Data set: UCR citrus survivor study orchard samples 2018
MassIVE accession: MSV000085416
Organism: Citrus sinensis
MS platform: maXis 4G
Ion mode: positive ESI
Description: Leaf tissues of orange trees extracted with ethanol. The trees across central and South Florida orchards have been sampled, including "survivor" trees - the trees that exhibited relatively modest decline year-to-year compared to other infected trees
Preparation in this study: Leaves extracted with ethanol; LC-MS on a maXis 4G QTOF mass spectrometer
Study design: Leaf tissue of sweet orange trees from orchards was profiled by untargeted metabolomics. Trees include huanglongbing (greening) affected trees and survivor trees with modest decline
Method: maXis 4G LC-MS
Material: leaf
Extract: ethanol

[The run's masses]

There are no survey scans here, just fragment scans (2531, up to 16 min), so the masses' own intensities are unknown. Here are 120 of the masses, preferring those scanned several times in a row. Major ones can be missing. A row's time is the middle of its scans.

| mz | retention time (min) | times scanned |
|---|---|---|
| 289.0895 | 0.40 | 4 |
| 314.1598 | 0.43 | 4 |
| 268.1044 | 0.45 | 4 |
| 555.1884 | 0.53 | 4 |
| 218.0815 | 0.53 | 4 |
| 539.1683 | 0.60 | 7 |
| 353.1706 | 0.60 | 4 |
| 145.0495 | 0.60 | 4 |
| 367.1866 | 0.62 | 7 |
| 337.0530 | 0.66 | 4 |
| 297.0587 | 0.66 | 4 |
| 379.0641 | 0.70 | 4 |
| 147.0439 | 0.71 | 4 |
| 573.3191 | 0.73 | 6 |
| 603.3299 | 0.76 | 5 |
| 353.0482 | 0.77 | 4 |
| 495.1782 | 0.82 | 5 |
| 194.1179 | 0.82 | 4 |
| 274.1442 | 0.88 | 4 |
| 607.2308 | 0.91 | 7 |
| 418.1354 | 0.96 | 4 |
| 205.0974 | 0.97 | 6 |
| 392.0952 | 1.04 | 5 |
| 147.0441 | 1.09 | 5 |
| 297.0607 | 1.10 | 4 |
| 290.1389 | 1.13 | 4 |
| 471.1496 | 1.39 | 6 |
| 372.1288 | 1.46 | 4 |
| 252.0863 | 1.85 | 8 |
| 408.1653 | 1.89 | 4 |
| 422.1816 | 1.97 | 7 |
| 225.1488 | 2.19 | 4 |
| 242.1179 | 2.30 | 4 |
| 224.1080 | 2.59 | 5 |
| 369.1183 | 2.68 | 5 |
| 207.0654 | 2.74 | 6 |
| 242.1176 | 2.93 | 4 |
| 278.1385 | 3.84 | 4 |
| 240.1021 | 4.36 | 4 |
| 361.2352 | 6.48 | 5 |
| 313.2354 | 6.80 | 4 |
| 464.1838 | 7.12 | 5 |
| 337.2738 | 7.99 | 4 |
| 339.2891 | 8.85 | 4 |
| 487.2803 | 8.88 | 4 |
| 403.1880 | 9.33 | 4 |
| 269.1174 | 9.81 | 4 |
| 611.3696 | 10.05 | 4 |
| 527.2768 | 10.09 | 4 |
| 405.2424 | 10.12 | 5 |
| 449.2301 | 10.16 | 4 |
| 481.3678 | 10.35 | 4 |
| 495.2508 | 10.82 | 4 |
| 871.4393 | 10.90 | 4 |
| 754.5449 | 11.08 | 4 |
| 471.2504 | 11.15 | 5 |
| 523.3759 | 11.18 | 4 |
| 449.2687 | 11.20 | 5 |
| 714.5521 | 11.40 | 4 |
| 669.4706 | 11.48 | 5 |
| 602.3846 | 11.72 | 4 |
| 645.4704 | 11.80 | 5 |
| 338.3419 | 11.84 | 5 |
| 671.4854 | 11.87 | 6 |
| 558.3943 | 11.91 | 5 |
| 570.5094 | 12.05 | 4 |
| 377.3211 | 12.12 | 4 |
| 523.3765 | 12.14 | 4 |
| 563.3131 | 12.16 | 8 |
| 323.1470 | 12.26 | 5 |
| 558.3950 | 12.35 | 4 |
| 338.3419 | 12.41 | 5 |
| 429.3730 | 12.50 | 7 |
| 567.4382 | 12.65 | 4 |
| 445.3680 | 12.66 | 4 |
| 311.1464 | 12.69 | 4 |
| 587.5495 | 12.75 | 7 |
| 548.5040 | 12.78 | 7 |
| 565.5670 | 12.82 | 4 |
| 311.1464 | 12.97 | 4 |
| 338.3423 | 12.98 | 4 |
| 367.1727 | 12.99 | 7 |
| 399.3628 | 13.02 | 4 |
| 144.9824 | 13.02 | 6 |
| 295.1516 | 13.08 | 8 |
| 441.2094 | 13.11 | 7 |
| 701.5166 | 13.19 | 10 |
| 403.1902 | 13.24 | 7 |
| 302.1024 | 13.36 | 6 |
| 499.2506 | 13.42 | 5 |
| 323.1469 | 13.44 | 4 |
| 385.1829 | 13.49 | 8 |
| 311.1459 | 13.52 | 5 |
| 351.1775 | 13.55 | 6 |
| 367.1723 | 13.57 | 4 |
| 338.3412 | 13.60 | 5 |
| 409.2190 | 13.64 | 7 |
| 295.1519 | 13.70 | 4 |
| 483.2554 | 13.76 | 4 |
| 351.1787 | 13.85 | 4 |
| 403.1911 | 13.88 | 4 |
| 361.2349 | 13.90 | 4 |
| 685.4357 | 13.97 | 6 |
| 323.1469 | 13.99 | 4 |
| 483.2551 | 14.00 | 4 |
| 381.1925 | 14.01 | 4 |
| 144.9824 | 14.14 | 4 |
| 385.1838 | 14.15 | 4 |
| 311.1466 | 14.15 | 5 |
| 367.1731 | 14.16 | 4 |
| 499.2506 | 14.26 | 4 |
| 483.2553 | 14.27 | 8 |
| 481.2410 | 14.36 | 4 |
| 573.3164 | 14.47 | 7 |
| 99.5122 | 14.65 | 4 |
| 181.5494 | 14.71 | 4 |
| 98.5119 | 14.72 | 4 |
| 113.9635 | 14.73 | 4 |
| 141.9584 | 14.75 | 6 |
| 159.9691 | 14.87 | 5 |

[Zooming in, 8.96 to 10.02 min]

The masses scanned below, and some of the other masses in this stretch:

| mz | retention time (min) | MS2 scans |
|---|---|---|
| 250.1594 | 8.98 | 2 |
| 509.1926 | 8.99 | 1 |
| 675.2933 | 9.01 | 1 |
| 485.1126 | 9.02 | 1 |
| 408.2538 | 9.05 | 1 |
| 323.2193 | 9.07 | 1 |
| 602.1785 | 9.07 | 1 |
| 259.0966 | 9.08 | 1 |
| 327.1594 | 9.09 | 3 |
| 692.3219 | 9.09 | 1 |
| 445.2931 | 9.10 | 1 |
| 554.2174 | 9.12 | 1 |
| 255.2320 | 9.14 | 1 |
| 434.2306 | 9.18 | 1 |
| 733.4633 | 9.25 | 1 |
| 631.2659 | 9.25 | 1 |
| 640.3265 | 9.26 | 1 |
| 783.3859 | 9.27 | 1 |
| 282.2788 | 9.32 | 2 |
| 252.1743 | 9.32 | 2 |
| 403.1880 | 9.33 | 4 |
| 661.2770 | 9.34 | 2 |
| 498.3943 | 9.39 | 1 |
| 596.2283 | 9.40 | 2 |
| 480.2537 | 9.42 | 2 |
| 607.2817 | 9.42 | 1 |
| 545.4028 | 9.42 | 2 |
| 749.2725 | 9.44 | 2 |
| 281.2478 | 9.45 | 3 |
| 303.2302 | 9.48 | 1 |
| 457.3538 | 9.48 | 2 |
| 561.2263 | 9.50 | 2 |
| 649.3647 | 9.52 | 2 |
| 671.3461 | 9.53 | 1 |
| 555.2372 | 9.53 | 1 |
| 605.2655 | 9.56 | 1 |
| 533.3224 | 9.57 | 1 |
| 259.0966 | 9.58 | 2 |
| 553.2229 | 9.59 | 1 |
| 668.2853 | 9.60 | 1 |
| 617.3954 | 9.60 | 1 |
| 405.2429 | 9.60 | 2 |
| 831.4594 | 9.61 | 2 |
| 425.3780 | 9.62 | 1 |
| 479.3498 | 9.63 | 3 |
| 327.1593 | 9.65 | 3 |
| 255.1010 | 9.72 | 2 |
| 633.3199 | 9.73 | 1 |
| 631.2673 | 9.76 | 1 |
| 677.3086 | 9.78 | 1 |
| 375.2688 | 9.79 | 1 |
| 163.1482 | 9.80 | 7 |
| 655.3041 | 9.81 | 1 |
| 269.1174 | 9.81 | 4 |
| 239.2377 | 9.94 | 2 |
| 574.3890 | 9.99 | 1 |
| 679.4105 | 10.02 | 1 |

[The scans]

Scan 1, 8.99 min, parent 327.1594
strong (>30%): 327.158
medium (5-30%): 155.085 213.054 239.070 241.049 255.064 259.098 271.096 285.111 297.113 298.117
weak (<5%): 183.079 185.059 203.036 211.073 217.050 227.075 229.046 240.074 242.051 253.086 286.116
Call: Ion C20H23O4+, likely [M+H]+ of C20H22O4; structure open. (p = 0.98).
Structure candidates for C20H22O4 [M+H]+, most likely first: Dentatin, C=CC(C)(C)c1c2c(c(OC)c3ccc(=O)oc13)C=CC(C)(C)O2 0.29; C=CC(C)(C)c1c(OC)c2c(c3ccc(=O)oc13)OC(C)(C)C=C2 0.17; something else 0.54
Peak assignments: m/z 327.158 C20H23O4+ (precursor); m/z 297.113 C18H17O4+; m/z 285.111 C17H17O4+; m/z 271.096 C16H15O4+; m/z 255.064 C15H11O4+; m/z 253.086 C16H13O3+; m/z 241.049 C14H9O4+; m/z 239.070 C15H11O3+; m/z 217.050 C12H9O4+; m/z 213.054 C13H9O3+; m/z 185.059 C12H9O2+; m/z 155.085 C12H11+

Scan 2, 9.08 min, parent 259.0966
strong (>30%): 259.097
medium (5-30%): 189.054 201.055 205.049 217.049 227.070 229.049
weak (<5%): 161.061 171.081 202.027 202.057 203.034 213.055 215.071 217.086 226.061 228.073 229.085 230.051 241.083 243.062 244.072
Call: Composition C15H15O4+; not identified further. (p = 1.00).
Peak assignments: m/z 259.097 C15H15O4+ (precursor); m/z 244.072 C14H12O4+•; m/z 229.085 C14H13O3+; m/z 229.049 C13H9O4+; m/z 227.070 C14H11O3+; m/z 217.086 C13H13O3+; m/z 217.049 C12H9O4+; m/z 215.071 C13H11O3+; m/z 213.055 C13H9O3+; m/z 205.049 C11H9O4+; m/z 203.034 C11H7O4+; m/z 201.055 C12H9O3+; m/z 189.054 C11H9O3+; m/z 171.081 C12H11O+; m/z 161.061 C10H9O2+

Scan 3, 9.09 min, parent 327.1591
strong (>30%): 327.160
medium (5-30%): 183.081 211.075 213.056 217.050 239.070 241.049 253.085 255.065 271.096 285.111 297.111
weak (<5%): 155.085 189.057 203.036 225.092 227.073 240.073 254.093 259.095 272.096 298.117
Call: Composition C20H23O4+; not identified further. (p = 1.00).
Peak assignments: m/z 327.160 C20H23O4+ (precursor); m/z 297.111 C18H17O4+; m/z 285.111 C17H17O4+; m/z 271.096 C16H15O4+; m/z 255.065 C15H11O4+; m/z 254.093 C16H14O3+•; m/z 253.085 C16H13O3+; m/z 241.049 C14H9O4+; m/z 239.070 C15H11O3+; m/z 225.092 C15H13O2+; m/z 217.050 C12H9O4+; m/z 213.056 C13H9O3+; m/z 211.075 C14H11O2+; m/z 183.081 C13H11O+; m/z 155.085 C12H11+

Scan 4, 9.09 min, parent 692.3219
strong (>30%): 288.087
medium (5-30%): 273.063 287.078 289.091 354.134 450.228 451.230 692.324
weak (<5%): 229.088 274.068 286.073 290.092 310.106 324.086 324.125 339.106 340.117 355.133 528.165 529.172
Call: Formula candidates: C42H46NO8+ 0.23.

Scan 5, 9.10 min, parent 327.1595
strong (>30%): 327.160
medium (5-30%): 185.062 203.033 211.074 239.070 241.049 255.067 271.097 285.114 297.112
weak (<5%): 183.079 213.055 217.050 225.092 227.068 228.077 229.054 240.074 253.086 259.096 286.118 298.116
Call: Composition C20H23O4+; not identified further. (p = 1.00).
Peak assignments: m/z 327.160 C20H23O4+ (precursor); m/z 297.112 C18H17O4+; m/z 285.114 C17H17O4+; m/z 271.097 C16H15O4+; m/z 259.096 C15H15O4+; m/z 255.067 C15H11O4+; m/z 253.086 C16H13O3+; m/z 241.049 C14H9O4+; m/z 239.070 C15H11O3+; m/z 228.077 C14H12O3+•; m/z 225.092 C15H13O2+; m/z 217.050 C12H9O4+; m/z 213.055 C13H9O3+; m/z 211.074 C14H11O2+; m/z 203.033 C11H7O4+

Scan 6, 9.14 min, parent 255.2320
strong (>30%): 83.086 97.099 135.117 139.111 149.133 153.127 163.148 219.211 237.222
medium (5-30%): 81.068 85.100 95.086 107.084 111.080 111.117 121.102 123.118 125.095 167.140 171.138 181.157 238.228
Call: Composition C16H31O2+; not identified further. (p = 1.00).
Peak assignments: m/z 237.222 C16H29O+; m/z 219.211 C16H27+; m/z 171.138 C10H19O2+; m/z 153.127 C10H17O+; m/z 139.111 C9H15O+; m/z 135.117 C10H15+; m/z 125.095 C8H13O+; m/z 123.118 C9H15+; m/z 121.102 C9H13+; m/z 111.117 C8H15+; m/z 111.080 C7H11O+; m/z 95.086 C7H11+; m/z 85.100 C6H13+; m/z 83.086 C6H11+

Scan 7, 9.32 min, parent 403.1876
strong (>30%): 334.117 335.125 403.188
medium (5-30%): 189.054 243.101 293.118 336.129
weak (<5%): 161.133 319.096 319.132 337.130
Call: Ion C24H28NaO4+, likely [M+Na]+ of C24H28O4; structure open. (p = 0.97).
Structure candidates for C24H28O4 [M+Na]+, most likely first: Ponfolin, C=CC(C)(C)Oc1c2c(c(C(C)(C)C=C)c3oc(=O)ccc13)OC(C)(C)C=C2 0.26; Clausarin, C=CC(C)(C)c1cc2c(O)c3c(c(C(C)(C)C=C)c2oc1=O)OC(C)(C)C=C3 0.04; something else 0.70
Peak assignments: m/z 403.188 C24H28NaO4+ (precursor); m/z 335.125 C19H20NaO4+; m/z 334.117 C19H19NaO4+•; m/z 319.096 C18H16NaO4+; m/z 293.118 C19H17O3+; m/z 243.101 C15H15O3+; m/z 189.054 C11H9O3+

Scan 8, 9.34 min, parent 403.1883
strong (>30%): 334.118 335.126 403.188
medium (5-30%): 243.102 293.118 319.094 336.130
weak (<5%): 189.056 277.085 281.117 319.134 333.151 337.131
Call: Ion C24H28NaO4+, likely [M+Na]+ of C24H28O4; structure open. (p = 0.96).
Structure candidates for C24H28O4 [M+Na]+, most likely first: Ponfolin, C=CC(C)(C)Oc1c2c(c(C(C)(C)C=C)c3oc(=O)ccc13)OC(C)(C)C=C2 0.26; Clausarin, C=CC(C)(C)c1cc2c(O)c3c(c(C(C)(C)C=C)c2oc1=O)OC(C)(C)C=C3 0.04; something else 0.70
Peak assignments: m/z 403.188 C24H28NaO4+ (precursor); m/z 335.126 C19H20NaO4+; m/z 334.118 C19H19NaO4+•; m/z 319.134 C21H19O3+; m/z 319.094 C18H16NaO4+; m/z 293.118 C19H17O3+; m/z 243.102 C15H15O3+

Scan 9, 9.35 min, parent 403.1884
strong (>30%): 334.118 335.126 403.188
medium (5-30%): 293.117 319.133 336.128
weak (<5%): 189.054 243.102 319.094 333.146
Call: Ion C24H28NaO4+, likely [M+Na]+ of C24H28O4; structure open. (p = 0.97).
Structure candidates for C24H28O4 [M+Na]+, most likely first: Ponfolin, C=CC(C)(C)Oc1c2c(c(C(C)(C)C=C)c3oc(=O)ccc13)OC(C)(C)C=C2 0.26; Clausarin, C=CC(C)(C)c1cc2c(O)c3c(c(C(C)(C)C=C)c2oc1=O)OC(C)(C)C=C3 0.04; something else 0.70
Peak assignments: m/z 403.188 C24H28NaO4+ (precursor); m/z 335.126 C19H20NaO4+; m/z 334.118 C19H19NaO4+•; m/z 319.133 C21H19O3+; m/z 293.117 C19H17O3+

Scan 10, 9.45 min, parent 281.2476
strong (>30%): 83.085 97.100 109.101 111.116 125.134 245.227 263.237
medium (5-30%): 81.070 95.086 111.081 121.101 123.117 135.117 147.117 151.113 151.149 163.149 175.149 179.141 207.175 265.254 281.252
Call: Ion C18H33O2+, likely [M+H]+ of C18H32O2; structure open. (p = 0.83).
Peak assignments: m/z 263.237 C18H31O+; m/z 245.227 C18H29+; m/z 207.175 C14H23O+; m/z 163.149 C12H19+; m/z 151.149 C11H19+; m/z 151.113 C10H15O+; m/z 147.117 C11H15+; m/z 135.117 C10H15+; m/z 123.117 C9H15+; m/z 121.101 C9H13+; m/z 111.116 C8H15+; m/z 111.081 C7H11O+; m/z 109.101 C8H13+; m/z 97.100 C7H13+; m/z 95.086 C7H11+; m/z 83.085 C6H11+; m/z 81.070 C6H9+

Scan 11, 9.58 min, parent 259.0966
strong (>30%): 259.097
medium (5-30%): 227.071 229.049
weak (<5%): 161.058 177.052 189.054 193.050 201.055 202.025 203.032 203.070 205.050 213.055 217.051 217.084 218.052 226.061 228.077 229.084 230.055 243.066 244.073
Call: Composition C15H15O4+; not identified further. (p = 1.00).
Peak assignments: m/z 259.097 C15H15O4+ (precursor); m/z 244.073 C14H12O4+•; m/z 243.066 C14H11O4+; m/z 229.049 C13H9O4+; m/z 227.071 C14H11O3+; m/z 217.051 C12H9O4+; m/z 213.055 C13H9O3+; m/z 205.050 C11H9O4+; m/z 203.070 C12H11O3+; m/z 202.025 C11H6O4+•; m/z 201.055 C12H9O3+; m/z 193.050 C10H9O4+; m/z 189.054 C11H9O3+

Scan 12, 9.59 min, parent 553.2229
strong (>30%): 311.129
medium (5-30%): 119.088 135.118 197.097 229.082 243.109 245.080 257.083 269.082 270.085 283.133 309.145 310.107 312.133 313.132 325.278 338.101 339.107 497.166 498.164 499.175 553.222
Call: Formula candidates: C26H37N2O9S+ 0.09.

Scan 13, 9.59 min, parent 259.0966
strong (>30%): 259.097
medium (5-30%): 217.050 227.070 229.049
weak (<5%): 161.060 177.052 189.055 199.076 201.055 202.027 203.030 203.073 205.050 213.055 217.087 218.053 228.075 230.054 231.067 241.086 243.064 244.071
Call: Composition C15H15O4+; not identified further. (p = 1.00). Likely class: Coumarins and derivatives.
Peak assignments: m/z 259.097 C15H15O4+ (precursor); m/z 243.064 C14H11O4+; m/z 241.086 C15H13O3+; m/z 229.049 C13H9O4+; m/z 227.070 C14H11O3+; m/z 217.087 C13H13O3+; m/z 217.050 C12H9O4+; m/z 213.055 C13H9O3+; m/z 205.050 C11H9O4+; m/z 201.055 C12H9O3+; m/z 199.076 C13H11O2+; m/z 189.055 C11H9O3+; m/z 161.060 C10H9O2+

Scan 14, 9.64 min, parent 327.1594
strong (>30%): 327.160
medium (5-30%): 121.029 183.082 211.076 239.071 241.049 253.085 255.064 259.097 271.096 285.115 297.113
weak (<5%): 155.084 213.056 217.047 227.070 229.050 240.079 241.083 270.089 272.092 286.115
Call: Composition C20H23O4+; not identified further. (p = 1.00).
Peak assignments: m/z 327.160 C20H23O4+ (precursor); m/z 297.113 C18H17O4+; m/z 271.096 C16H15O4+; m/z 270.089 C16H14O4+•; m/z 259.097 C15H15O4+; m/z 255.064 C15H11O4+; m/z 253.085 C16H13O3+; m/z 241.049 C14H9O4+; m/z 239.071 C15H11O3+; m/z 229.050 C13H9O4+; m/z 227.070 C14H11O3+; m/z 213.056 C13H9O3+; m/z 211.076 C14H11O2+; m/z 121.029 C7H5O2+

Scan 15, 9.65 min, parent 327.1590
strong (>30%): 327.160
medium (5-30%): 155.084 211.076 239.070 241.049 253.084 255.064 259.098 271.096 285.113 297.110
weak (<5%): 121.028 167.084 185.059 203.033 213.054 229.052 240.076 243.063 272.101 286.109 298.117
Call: Ion C20H23O4+, likely [M+H]+ of C20H22O4; structure open. (p = 0.97).
Structure candidates for C20H22O4 [M+H]+, most likely first: Dentatin, C=CC(C)(C)c1c2c(c(OC)c3ccc(=O)oc13)C=CC(C)(C)O2 0.29; C=CC(C)(C)c1c(OC)c2c(c3ccc(=O)oc13)OC(C)(C)C=C2 0.17; something else 0.54
Peak assignments: m/z 327.160 C20H23O4+ (precursor); m/z 285.113 C17H17O4+; m/z 271.096 C16H15O4+; m/z 259.098 C15H15O4+; m/z 255.064 C15H11O4+; m/z 241.049 C14H9O4+; m/z 239.070 C15H11O3+; m/z 213.054 C13H9O3+; m/z 211.076 C14H11O2+; m/z 203.033 C11H7O4+; m/z 185.059 C12H9O2+; m/z 155.084 C12H11+; m/z 121.028 C7H5O2+

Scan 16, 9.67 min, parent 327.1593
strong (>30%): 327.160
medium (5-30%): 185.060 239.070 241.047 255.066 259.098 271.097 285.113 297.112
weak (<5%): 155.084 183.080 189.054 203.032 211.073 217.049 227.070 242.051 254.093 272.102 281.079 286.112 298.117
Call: Ion C20H23O4+, likely [M+H]+ of C20H22O4; structure open. (p = 0.97).
Structure candidates for C20H22O4 [M+H]+, most likely first: Dentatin, C=CC(C)(C)c1c2c(c(OC)c3ccc(=O)oc13)C=CC(C)(C)O2 0.29; C=CC(C)(C)c1c(OC)c2c(c3ccc(=O)oc13)OC(C)(C)C=C2 0.17; something else 0.54
Peak assignments: m/z 327.160 C20H23O4+ (precursor); m/z 297.112 C18H17O4+; m/z 285.113 C17H17O4+; m/z 271.097 C16H15O4+; m/z 255.066 C15H11O4+; m/z 254.093 C16H14O3+•; m/z 239.070 C15H11O3+; m/z 227.070 C14H11O3+; m/z 217.049 C12H9O4+; m/z 189.054 C11H9O3+; m/z 185.060 C12H9O2+; m/z 183.080 C13H11O+

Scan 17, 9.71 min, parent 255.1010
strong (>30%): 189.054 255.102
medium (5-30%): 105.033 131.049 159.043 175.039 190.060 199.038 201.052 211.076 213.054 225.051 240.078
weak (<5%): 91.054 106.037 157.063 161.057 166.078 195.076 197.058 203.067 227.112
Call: Composition C16H15O3+; not identified further. (p = 1.00).
Peak assignments: m/z 255.102 C16H15O3+ (precursor); m/z 240.078 C15H12O3+•; m/z 213.054 C13H9O3+; m/z 211.076 C14H11O2+; m/z 199.038 C12H7O3+; m/z 197.058 C13H9O2+; m/z 189.054 C11H9O3+; m/z 175.039 C10H7O3+; m/z 159.043 C10H7O2+; m/z 131.049 C9H7O+; m/z 105.033 C7H5O+; m/z 91.054 C7H7+

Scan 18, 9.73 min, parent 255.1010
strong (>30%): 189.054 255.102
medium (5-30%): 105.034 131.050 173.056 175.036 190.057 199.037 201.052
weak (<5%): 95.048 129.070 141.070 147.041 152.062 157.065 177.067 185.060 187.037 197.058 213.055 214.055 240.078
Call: Composition C16H15O3+; not identified further. A better scan would help confirm this.

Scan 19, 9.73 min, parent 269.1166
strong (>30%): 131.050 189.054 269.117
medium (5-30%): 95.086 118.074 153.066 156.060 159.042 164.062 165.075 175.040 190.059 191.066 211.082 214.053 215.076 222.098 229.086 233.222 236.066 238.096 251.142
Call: Tentative composition C17H17O3+. (p = 0.84).
Peak assignments: m/z 269.117 C17H17O3+ (precursor); m/z 229.086 C14H13O3+; m/z 189.054 C11H9O3+; m/z 175.040 C10H7O3+; m/z 131.050 C9H7O+; m/z 95.086 C7H11+

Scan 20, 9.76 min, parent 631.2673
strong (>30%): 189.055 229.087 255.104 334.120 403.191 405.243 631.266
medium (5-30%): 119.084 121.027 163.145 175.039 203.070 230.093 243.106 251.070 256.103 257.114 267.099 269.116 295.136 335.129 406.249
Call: Unassigned.

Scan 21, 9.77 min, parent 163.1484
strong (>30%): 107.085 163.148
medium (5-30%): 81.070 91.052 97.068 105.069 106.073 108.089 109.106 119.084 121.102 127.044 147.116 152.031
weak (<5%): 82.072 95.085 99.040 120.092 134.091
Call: Composition C12H19+; not identified further. (p = 0.98).
Peak assignments: m/z 163.148 C12H19+ (precursor); m/z 121.102 C9H13+; m/z 119.084 C9H11+; m/z 107.085 C8H11+; m/z 95.085 C7H11+; m/z 81.070 C6H9+

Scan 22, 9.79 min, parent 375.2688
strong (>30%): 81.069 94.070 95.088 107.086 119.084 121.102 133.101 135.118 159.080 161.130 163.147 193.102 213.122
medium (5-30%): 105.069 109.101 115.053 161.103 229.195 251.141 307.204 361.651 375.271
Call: Formula candidates: C27H35O+ 0.56. If C27H35O+: assigned product ions: 307.204 C22H27O+, 229.195 C17H25+, 193.102 C15H13+, 163.147 C12H19+, 159.080 C11H11O+, 133.101 C10H13+, 109.101 C8H13+, 107.086 C8H11+, 105.069 C8H9+, 81.069 C6H9+.

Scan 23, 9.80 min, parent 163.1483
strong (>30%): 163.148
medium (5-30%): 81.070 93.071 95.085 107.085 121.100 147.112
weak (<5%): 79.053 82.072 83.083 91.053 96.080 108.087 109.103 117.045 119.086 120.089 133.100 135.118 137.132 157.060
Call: Composition C12H19+; not identified further. (p = 1.00).
Peak assignments: m/z 163.148 C12H19+ (precursor); m/z 137.132 C10H17+; m/z 133.100 C10H13+; m/z 119.086 C9H11+; m/z 107.085 C8H11+; m/z 95.085 C7H11+; m/z 93.071 C7H9+; m/z 81.070 C6H9+

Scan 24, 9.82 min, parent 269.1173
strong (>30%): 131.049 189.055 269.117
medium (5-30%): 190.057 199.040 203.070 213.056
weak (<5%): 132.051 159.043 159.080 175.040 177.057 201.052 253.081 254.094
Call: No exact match. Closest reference: Micromarin F, COc1ccc2ccc(=O)oc2c1CC=C(C)CO ([M+H-H2O]+ 243.1016), shifted by +26.0157 (+C2H2). Ion formula C17H17O3+. Treat the relationship as a lead only.
Peak assignments: m/z 269.117 C17H17O3+ (precursor); m/z 213.056 C13H9O3+; m/z 203.070 C12H11O3+; m/z 189.055 C11H9O3+; m/z 175.040 C10H7O3+; m/z 159.080 C11H11O+; m/z 159.043 C10H7O2+; m/z 131.049 C9H7O+

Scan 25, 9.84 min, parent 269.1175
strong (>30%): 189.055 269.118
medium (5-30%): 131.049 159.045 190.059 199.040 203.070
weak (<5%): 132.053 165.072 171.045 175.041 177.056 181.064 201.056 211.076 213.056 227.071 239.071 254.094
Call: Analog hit: Micromarin F | COc1ccc2ccc(=O)oc2c1CC=C(C)CO | [M+H-H2O]+ | delta +26.0157 | +C2H2. That gives C17H17O3+. The scaffold is a hypothesis.
Peak assignments: m/z 269.118 C17H17O3+ (precursor); m/z 239.071 C15H11O3+; m/z 227.071 C14H11O3+; m/z 213.056 C13H9O3+; m/z 211.076 C14H11O2+; m/z 203.070 C12H11O3+; m/z 199.040 C12H7O3+; m/z 189.055 C11H9O3+; m/z 177.056 C10H9O3+; m/z 159.045 C10H7O2+; m/z 131.049 C9H7O+

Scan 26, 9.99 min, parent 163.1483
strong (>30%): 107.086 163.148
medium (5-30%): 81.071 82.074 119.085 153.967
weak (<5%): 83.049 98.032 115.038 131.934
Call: Composition C12H19+; not identified further. (p = 1.00).
Structure candidates for C12H20O [M+H-H2O]+, most likely first: 2-ethenyl-1,3,3-trimethylbicyclo[2.2.1]heptan-2-ol, C=CC1(O)C2(C)CCC(C2)C1(C)C 0.13; 3,5-dimethyladamantan-1-ol, CC12CC3CC(C)(C1)CC(O)(C3)C2 0.07; 1,3-dimethyladamantan-2-ol, CC12CC3CC(C1)CC(C)(C3)C2O 0.04; something else 0.76
Peak assignments: m/z 163.148 C12H19+ (precursor); m/z 119.085 C9H11+; m/z 107.086 C8H11+

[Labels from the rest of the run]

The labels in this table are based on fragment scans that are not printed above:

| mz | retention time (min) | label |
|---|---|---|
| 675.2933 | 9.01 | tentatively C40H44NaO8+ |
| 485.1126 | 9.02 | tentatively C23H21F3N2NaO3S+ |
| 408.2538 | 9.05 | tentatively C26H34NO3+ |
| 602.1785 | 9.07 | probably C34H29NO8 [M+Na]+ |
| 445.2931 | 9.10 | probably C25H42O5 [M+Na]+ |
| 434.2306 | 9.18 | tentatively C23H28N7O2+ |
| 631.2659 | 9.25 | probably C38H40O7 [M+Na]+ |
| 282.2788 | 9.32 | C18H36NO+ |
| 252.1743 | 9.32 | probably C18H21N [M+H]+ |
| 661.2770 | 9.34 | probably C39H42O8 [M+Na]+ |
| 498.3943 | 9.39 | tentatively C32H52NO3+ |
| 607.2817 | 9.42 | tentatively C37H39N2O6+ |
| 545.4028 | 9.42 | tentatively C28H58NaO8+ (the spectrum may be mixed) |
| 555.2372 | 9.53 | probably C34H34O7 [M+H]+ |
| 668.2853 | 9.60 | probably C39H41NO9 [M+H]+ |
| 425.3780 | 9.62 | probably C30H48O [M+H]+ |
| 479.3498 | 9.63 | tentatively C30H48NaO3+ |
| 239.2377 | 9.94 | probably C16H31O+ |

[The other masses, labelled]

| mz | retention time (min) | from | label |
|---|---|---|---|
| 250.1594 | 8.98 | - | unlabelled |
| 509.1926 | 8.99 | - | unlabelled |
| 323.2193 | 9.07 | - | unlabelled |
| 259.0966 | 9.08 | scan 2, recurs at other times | C15H15O4+ (perhaps background, or a peak's tail) |
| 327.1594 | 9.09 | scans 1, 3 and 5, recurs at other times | probably C20H22O4 [M+H]+ (perhaps background, or a peak's tail) |
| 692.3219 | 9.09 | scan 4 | unlabelled |
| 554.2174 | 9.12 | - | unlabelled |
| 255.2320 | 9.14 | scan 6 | C16H31O2+ |
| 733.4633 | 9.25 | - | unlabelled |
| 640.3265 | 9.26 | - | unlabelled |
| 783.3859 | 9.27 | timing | probably [2M+Na]+ of the molecule that gives 403.1880 (C24H28O4) |
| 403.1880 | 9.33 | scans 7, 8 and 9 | probably C24H28O4 [M+Na]+ |
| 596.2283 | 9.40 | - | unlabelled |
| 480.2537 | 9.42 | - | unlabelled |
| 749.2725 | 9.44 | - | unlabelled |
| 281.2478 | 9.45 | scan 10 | probably C18H32O2 [M+H]+ |
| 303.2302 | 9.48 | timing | probably [M+Na]+ of the molecule that gives 281.2478 (C18H32O2) |
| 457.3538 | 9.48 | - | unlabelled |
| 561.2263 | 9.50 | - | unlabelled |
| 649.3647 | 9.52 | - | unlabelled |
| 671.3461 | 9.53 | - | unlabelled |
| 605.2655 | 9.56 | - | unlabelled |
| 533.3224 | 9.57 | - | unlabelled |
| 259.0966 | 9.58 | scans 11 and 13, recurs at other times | C15H15O4+ (perhaps background, or a peak's tail) |
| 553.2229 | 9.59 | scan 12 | unlabelled |
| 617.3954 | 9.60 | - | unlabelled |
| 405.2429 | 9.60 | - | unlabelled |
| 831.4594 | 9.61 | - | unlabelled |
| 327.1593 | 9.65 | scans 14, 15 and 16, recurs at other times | probably C20H22O4 [M+H]+ (perhaps background, or a peak's tail) |
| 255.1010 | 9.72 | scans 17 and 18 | C16H15O3+ |
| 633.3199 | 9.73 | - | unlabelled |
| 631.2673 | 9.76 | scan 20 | unlabelled |
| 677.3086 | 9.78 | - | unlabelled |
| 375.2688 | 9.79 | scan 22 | unlabelled |
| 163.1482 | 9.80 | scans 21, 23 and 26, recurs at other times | C12H19+ (perhaps background, or a peak's tail) |
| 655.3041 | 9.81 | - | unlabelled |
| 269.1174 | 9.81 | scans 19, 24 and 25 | tentatively C17H17O3+ |
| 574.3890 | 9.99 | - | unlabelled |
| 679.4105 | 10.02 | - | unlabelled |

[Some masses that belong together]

- At 9.33 min, 2 masses probably come from one molecule, C24H28O4: 403.1880 [M+Na]+ and 783.3859 [2M+Na]+.
- At 9.45 min, 2 masses probably come from one molecule, C18H32O2: 281.2478 [M+H]+ and 303.2302 [M+Na]+.